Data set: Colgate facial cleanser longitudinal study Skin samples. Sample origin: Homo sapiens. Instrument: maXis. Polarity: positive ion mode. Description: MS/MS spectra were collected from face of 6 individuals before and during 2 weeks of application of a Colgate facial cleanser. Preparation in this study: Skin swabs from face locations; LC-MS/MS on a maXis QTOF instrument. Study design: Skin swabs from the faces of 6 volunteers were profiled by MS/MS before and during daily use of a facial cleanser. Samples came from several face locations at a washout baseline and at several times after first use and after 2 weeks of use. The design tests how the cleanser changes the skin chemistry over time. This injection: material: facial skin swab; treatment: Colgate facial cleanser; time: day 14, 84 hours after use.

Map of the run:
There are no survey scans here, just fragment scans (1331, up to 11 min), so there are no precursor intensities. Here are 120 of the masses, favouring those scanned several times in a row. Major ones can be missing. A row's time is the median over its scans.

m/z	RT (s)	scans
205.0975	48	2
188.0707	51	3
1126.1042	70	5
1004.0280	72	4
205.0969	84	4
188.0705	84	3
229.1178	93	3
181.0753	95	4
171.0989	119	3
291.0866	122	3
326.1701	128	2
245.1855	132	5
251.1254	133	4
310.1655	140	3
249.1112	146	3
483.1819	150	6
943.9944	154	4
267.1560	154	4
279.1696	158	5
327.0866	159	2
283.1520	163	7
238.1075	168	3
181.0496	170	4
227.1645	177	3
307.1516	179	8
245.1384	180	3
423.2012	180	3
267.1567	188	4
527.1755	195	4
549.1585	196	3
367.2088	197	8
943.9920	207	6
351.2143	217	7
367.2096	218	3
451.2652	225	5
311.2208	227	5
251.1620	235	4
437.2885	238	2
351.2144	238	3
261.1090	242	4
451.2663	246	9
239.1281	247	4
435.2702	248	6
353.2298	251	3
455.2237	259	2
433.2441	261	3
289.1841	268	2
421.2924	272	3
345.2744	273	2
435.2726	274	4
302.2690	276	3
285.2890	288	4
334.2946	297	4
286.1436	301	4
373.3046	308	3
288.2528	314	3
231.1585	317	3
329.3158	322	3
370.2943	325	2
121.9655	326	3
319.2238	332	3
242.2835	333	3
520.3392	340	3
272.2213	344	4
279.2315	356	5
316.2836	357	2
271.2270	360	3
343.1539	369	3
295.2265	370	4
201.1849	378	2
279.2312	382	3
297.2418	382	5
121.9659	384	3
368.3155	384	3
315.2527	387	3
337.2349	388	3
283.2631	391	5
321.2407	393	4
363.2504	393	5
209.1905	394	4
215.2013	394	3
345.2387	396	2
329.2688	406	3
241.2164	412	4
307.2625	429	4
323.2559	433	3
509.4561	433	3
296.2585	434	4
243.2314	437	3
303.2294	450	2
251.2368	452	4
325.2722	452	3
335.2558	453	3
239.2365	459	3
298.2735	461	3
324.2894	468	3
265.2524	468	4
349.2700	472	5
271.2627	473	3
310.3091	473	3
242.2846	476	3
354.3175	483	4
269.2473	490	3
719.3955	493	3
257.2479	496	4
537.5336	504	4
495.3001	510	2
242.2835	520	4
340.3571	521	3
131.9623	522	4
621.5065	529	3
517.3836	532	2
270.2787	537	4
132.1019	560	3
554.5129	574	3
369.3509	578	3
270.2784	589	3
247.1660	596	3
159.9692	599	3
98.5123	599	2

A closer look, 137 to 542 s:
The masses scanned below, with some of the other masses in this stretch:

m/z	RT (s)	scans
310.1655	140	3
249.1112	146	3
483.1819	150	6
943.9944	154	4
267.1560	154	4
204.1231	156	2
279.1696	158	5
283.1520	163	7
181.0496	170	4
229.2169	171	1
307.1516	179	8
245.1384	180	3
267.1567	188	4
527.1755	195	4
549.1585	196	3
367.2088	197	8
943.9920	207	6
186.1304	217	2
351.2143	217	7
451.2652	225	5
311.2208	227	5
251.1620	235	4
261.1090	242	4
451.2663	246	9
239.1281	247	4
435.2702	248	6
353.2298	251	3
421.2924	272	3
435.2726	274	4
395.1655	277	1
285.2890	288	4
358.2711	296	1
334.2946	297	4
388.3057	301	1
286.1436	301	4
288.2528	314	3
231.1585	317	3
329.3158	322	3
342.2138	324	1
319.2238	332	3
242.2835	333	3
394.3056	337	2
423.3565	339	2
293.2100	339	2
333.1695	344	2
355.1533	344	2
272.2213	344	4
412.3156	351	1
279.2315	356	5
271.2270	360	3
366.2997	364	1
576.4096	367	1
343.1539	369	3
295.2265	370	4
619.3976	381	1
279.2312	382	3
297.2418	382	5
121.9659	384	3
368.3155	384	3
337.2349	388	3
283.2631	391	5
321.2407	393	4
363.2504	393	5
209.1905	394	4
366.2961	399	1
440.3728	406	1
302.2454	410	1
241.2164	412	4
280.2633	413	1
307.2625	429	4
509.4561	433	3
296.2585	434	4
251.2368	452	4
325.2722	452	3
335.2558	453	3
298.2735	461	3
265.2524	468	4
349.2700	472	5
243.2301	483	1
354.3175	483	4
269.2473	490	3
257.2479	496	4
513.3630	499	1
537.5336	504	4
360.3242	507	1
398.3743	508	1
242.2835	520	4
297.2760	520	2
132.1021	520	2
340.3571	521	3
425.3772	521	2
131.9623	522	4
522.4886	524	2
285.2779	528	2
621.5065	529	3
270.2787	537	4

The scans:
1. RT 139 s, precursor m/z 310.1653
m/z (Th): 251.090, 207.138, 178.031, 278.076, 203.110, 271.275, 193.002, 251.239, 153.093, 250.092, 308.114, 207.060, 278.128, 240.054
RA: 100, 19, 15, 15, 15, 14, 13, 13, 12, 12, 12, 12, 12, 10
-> Best ion formula, uncertain: C16H24NO5+.

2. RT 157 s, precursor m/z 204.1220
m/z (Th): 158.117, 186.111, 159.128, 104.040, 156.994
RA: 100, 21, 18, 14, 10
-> The ion is C9H18NO4+. (p = 0.97). Class: Carboxylic acids and derivatives.
Fragment ions:
- 158.117: C8H16NO2+ (loss of CH2O2)
- 186.111: C9H16NO3+ (loss of H2O)

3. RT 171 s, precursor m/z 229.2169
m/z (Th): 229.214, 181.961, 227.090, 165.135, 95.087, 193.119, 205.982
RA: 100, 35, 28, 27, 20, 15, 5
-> The ion is C14H29O2+. This scan alone may not settle the call.

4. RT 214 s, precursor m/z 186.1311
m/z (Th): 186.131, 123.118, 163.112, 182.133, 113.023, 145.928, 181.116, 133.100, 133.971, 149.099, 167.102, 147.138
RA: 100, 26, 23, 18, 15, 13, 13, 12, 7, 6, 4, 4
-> Unassigned.

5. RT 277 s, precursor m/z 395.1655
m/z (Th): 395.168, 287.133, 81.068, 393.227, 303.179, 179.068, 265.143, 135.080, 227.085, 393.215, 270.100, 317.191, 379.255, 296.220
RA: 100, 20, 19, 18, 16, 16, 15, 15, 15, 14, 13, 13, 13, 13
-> Best ion formula, uncertain: C18H28NaO8+. Another ion of the same compound would help confirm this.

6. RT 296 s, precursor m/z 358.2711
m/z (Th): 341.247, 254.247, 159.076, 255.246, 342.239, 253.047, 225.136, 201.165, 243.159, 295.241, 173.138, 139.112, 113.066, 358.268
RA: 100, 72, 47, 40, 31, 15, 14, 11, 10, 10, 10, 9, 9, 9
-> Likely formula C18H35N3O4 ([M+H]+, ion C18H36N3O4+). (p = 0.87). Class: Carboxylic acids and derivatives. This scan alone may not settle the call.
Candidates for C18H35N3O4 [M+H]+, with the chance of each:
- Citrulline-C12:0, CCCCCCCCCCCC(=O)NC(CCCNC(N)=O)C(=O)O (in silico) 0.11
- none of these 0.89
Fragment ions:
- 139.112: C9H15O+
- 159.076: C6H11N2O3+ (loss of C12H25NO)
- 201.165: C15H21+
- 243.159: C13H23O4+ (loss of C5H13N3)
- 254.247: C16H32NO+ (loss of C2H4N2O3)
- 342.239: C17H32N3O4+ (loss of CH4)
- 358.268: precursor

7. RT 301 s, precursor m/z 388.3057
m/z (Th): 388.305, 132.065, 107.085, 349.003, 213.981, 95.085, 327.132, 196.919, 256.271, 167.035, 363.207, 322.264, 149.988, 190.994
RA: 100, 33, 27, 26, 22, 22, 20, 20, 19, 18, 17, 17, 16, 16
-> By mass alone: 132.065 C5H10NO3+, 95.085 C7H11+.

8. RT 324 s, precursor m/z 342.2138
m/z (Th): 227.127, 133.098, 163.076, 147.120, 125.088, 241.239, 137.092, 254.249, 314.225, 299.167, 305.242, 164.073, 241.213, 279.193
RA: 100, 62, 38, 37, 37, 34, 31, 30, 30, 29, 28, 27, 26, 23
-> Best ion formula, uncertain: C14H32NO8+. This spectrum alone may not be enough to confirm it.

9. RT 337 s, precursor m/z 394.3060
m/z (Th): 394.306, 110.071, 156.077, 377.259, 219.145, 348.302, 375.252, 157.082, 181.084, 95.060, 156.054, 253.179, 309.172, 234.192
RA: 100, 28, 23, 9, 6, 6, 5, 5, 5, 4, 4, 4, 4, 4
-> [M+H]+ of C22H39N3O3; a weak lead is C16:0 N-Acyl Histidine, CCCCCCCCCCCCCCCC(=O)NC(Cc1cnc[nH]1)C(=O)O or something close to it. (p = 0.58). Class: Carboxylic acids and derivatives.
Candidates for C22H39N3O3 [M+H]+, with the chance of each:
- C16:0 N-Acyl Histidine, CCCCCCCCCCCCCCCC(=O)NC(Cc1cnc[nH]1)C(=O)O 0.09
- none of these 0.91
Fragment ions:
- 95.060: C5H7N2+
- 110.071: C5H8N3+
- 156.077: C6H10N3O2+
- 253.179: C15H25O3+ (loss of C7H15N3)
- 348.302: C21H38N3O+ (loss of CH2O2)
- 394.306: precursor

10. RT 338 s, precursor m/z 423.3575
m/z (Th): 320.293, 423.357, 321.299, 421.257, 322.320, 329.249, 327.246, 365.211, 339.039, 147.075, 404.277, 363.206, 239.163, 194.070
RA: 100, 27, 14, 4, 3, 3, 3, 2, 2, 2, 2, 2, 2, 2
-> Best ion formula, uncertain: C25H47N2O3+. This scan alone may not settle the call. (p = 0.74).
Candidates, with the chance of each:
- CCCCCCC(O)CC=CCCCCCCCC(=O)NCCC[N+](C)(C)CC(=O)[O-] as [M+H-H2O]+ 0.27
- CCCCCC=CCC=CCCCCCCCC(=O)NCCC[N+](C)(C)CC(=O)[O-] as [M+H]+ 0.06
- none of these 0.67
Fragment ions:
- 320.293: C21H38NO+ (loss of C4H9NO2)
- 423.357: precursor

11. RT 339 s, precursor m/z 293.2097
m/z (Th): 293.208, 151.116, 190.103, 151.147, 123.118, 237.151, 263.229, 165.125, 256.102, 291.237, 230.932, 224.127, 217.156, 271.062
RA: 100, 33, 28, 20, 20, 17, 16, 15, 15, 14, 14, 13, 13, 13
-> The ion is C18H29O3+. This scan alone may not settle the call. Some main peaks are unassigned, so the spectrum may be mixed.

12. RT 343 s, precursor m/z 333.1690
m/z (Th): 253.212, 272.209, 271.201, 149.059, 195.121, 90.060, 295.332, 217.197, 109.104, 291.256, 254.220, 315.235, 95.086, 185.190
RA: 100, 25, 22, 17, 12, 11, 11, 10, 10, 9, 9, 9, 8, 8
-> Likely C12-ae1s (tentative), CCCCCCCCCCCCOCCOS(=O)(=O)O or a close isomer (C14H30O5S, [M+Na]+). (p = 0.72).
Fragment ions:
- 95.086: C7H11+
- 185.190: C12H25O+ (loss of C2H5NaO4S)
- 253.212: C14H30NaO2+ (loss of SO3)

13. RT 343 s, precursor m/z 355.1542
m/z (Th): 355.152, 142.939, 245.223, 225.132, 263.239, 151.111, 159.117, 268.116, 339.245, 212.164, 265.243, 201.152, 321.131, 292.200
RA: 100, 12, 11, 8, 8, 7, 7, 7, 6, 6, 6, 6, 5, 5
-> Appears at about the same time as scan 12, and together they fit one molecule, C14H30O5S, as [M+Na]+ there and [M+2Na-H]+ here. From this scan alone: Best ion formula, uncertain: C21H23O5+. This spectrum alone may not be enough to confirm it.

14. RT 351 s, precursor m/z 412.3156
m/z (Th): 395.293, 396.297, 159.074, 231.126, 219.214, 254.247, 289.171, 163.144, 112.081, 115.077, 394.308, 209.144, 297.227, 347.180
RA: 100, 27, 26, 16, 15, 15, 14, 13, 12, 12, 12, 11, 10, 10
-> Likely formula C22H41N3O4 ([M+H]+, ion C22H42N3O4+).

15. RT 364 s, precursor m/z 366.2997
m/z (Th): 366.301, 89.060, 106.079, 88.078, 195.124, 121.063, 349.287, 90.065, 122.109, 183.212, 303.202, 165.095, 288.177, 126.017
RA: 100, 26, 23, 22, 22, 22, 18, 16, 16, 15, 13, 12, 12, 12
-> Best ion formula, uncertain: C22H40NO3+.

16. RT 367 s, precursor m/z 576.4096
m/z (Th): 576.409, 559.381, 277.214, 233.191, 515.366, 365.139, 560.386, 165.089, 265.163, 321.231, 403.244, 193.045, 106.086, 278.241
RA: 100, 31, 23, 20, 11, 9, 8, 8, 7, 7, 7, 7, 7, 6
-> Best ion formula, uncertain: C30H58NO9+. This spectrum alone may not be enough to confirm it.

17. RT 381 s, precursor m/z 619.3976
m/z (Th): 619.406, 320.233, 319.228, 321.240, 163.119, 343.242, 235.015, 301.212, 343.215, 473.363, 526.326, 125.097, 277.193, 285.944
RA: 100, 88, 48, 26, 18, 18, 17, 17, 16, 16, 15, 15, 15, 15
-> Best ion formula, uncertain: C30H60NaO11+. Another ion of the same compound would help confirm this.

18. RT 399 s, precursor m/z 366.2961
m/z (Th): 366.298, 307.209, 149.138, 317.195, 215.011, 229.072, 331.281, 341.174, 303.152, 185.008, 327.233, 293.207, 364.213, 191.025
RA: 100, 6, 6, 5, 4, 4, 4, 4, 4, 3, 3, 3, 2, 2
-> The ion is C20H41NNaO3+. Another ion of the same compound would help confirm this.

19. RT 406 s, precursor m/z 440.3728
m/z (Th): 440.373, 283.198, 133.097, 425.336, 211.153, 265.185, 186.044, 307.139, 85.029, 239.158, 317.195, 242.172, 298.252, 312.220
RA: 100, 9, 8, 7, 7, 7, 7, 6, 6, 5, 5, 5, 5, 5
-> Best ion formula, uncertain: C26H50NO4+.

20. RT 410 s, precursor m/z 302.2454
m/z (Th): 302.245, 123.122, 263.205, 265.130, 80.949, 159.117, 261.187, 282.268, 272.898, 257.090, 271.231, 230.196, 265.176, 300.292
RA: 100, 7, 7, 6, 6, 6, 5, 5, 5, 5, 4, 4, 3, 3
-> The ion is C18H33NNaO+. Another ion of the same compound would help confirm this.

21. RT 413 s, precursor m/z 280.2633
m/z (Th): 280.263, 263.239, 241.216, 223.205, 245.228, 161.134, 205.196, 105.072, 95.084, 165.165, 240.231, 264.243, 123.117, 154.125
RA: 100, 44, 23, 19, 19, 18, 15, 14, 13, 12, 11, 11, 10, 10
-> A weak lead: FA 18:2 amide, C18H33NO, [M+H]+.

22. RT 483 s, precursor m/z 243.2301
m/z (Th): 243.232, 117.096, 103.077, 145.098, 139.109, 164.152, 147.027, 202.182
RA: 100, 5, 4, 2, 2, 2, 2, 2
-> The ion is C15H31O2+. This scan alone may not settle the call.

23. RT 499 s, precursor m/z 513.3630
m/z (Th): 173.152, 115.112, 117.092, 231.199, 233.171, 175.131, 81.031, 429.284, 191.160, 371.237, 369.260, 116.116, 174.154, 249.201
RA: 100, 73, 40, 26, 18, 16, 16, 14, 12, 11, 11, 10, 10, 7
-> By mass alone: 117.092 C6H13O2+.

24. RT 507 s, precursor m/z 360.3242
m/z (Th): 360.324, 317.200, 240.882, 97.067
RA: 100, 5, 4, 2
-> The ion is C22H43NNaO+. Another ion of the same compound would help confirm this.

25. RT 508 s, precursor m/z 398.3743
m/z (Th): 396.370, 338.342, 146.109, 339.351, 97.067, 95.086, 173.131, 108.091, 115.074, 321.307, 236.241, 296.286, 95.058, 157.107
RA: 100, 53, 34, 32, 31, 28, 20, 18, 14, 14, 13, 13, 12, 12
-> By mass alone: 95.086 C7H11+.

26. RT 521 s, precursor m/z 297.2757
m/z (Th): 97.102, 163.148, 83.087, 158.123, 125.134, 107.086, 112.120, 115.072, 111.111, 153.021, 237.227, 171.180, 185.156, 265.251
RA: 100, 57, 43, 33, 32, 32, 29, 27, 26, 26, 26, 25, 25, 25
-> The ion is C19H37O2+. This scan alone may not settle the call.

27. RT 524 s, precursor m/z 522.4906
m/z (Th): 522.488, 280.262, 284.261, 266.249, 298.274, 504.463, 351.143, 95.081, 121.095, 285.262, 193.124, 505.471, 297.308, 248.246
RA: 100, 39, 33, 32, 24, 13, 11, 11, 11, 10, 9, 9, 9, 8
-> The ion is C33H64NO3+. This scan alone may not settle the call.

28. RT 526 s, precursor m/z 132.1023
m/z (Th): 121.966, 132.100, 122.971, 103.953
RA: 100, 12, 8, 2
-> Best ion formula, uncertain: C6H14NO2+. Some main peaks are unassigned, so the spectrum may be mixed.

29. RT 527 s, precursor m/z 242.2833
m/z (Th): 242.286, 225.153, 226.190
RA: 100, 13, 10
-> The ion is C16H36N+.

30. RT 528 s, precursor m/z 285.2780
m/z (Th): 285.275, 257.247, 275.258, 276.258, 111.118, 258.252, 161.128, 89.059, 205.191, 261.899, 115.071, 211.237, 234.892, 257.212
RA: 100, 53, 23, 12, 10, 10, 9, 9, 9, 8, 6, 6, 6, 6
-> Losses from the precursor: C2H4 to 257.247. By mass alone: 111.118 C8H15+, 89.059 C4H9O2+. Commonly read as 89.059 (polyethylene glycol unit), though other structures fit.

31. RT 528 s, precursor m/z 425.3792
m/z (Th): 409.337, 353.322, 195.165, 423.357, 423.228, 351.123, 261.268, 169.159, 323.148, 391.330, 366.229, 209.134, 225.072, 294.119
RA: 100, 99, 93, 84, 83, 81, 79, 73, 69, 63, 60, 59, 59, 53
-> The ion is C30H49O+. This scan alone may not settle the call. Some main peaks are unassigned, so the spectrum may be mixed.

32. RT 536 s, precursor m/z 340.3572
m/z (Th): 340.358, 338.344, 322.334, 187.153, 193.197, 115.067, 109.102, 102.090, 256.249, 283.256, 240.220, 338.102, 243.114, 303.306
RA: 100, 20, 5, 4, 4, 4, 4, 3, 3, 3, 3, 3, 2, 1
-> Best ion formula, uncertain: C22H46NO+.

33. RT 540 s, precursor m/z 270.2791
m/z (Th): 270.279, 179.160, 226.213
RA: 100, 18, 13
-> Best ion formula, uncertain: C17H36NO+. This scan alone may not settle the call.

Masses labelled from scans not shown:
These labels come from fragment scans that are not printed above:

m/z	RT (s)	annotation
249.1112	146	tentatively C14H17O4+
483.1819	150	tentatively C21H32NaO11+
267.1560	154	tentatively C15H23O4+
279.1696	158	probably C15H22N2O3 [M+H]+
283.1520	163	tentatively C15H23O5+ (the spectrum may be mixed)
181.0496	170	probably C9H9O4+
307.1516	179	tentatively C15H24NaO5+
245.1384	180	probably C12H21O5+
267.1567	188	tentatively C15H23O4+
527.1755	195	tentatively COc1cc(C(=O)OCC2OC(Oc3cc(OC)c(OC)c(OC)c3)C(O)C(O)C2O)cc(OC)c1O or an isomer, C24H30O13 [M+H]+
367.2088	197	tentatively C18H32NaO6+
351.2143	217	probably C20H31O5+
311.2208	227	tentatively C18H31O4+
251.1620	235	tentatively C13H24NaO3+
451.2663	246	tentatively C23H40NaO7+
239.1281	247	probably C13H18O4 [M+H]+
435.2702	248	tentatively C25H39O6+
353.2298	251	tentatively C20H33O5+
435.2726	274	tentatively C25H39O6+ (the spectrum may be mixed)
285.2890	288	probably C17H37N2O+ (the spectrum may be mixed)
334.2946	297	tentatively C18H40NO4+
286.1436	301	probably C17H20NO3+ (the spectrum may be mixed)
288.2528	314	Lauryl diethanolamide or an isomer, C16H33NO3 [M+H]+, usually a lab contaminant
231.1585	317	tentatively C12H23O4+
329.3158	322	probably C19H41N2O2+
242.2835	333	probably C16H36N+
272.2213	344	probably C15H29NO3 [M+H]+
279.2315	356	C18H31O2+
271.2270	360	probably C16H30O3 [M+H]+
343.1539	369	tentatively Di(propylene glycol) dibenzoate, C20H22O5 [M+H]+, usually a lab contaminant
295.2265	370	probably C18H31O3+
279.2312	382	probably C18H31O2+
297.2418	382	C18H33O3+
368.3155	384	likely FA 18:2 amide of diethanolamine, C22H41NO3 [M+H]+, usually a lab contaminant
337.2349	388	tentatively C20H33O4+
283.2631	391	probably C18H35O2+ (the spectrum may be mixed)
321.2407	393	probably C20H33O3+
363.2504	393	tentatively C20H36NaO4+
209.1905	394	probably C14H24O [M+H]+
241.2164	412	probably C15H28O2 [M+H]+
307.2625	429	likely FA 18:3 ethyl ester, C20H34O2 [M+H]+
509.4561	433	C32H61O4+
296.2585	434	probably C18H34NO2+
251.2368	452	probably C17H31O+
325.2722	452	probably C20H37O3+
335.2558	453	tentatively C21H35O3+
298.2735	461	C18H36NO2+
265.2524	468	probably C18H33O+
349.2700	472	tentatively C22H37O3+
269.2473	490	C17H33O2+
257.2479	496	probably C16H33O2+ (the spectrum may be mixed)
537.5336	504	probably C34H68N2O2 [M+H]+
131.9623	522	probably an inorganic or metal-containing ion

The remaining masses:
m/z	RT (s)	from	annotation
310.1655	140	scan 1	tentatively C16H24NO5+
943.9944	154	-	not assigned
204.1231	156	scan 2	C9H18NO4+
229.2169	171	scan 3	probably C14H29O2+
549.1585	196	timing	probably [M+Na]+ of the molecule that gives 527.1755 (C24H30O13)
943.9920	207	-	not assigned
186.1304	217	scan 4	not assigned
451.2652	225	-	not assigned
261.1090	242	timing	probably [M+Na]+ of the molecule that gives 239.1281 (C13H18O4)
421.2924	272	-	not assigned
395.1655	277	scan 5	tentatively C18H28NaO8+
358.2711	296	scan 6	probably C18H35N3O4 [M+H]+
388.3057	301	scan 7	not assigned
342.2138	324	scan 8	tentatively C14H32NO8+
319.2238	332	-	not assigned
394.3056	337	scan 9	tentatively C16:0 N-Acyl Histidine or an isomer, C22H39N3O3 [M+H]+
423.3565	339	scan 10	tentatively C25H47N2O3+
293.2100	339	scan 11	probably C18H29O3+ (the spectrum may be mixed)
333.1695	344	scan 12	likely C12-ae1s (tentative) or an isomer, C14H30O5S [M+Na]+, usually a lab contaminant
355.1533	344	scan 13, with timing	tentatively C21H23O5+, though it may just be [M+2Na-H]+ of the molecule that gives 333.1695 (likely C12-ae1s (tentative) or an isomer), usually a lab contaminant
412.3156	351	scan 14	probably C22H41N3O4 [M+H]+
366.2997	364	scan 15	tentatively C22H40NO3+
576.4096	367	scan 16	tentatively C30H58NO9+
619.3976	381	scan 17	tentatively C30H60NaO11+
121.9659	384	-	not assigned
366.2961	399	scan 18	probably C20H41NNaO3+
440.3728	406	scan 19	tentatively C26H50NO4+
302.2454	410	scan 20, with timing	probably [M+Na]+ of the molecule that gives 280.2633 (tentatively FA 18:2 amide)
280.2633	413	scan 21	tentatively FA 18:2 amide, C18H33NO [M+H]+
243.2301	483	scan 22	probably C15H31O2+
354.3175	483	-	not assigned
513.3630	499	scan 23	not assigned
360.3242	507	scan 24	probably C22H43NNaO+
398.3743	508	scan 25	not assigned
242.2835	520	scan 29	probably C16H36N+
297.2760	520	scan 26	probably C19H37O2+
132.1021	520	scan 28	tentatively C6H14NO2+ (the spectrum may be mixed)
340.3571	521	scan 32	tentatively C22H46NO+
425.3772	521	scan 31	probably C30H49O+ (the spectrum may be mixed)
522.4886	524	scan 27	probably C33H64NO3+
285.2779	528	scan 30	not assigned
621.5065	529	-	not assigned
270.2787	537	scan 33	tentatively C17H36NO+

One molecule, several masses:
- At 195 s, 2 masses probably come from one molecule, tentatively COc1cc(C(=O)OCC2OC(Oc3cc(OC)c(OC)c(OC)c3)C(O)C(O)C2O)cc(OC)c1O or an isomer (C24H30O13): 527.1755 [M+H]+ and 549.1585 [M+Na]+.
- At 247 s, 2 masses probably come from one molecule, C13H18O4: 239.1281 [M+H]+ and 261.1090 [M+Na]+.
- At 413 s, 2 masses probably come from one molecule, tentatively FA 18:2 amide (C18H33NO): 280.2633 [M+H]+ and 302.2454 [M+Na]+.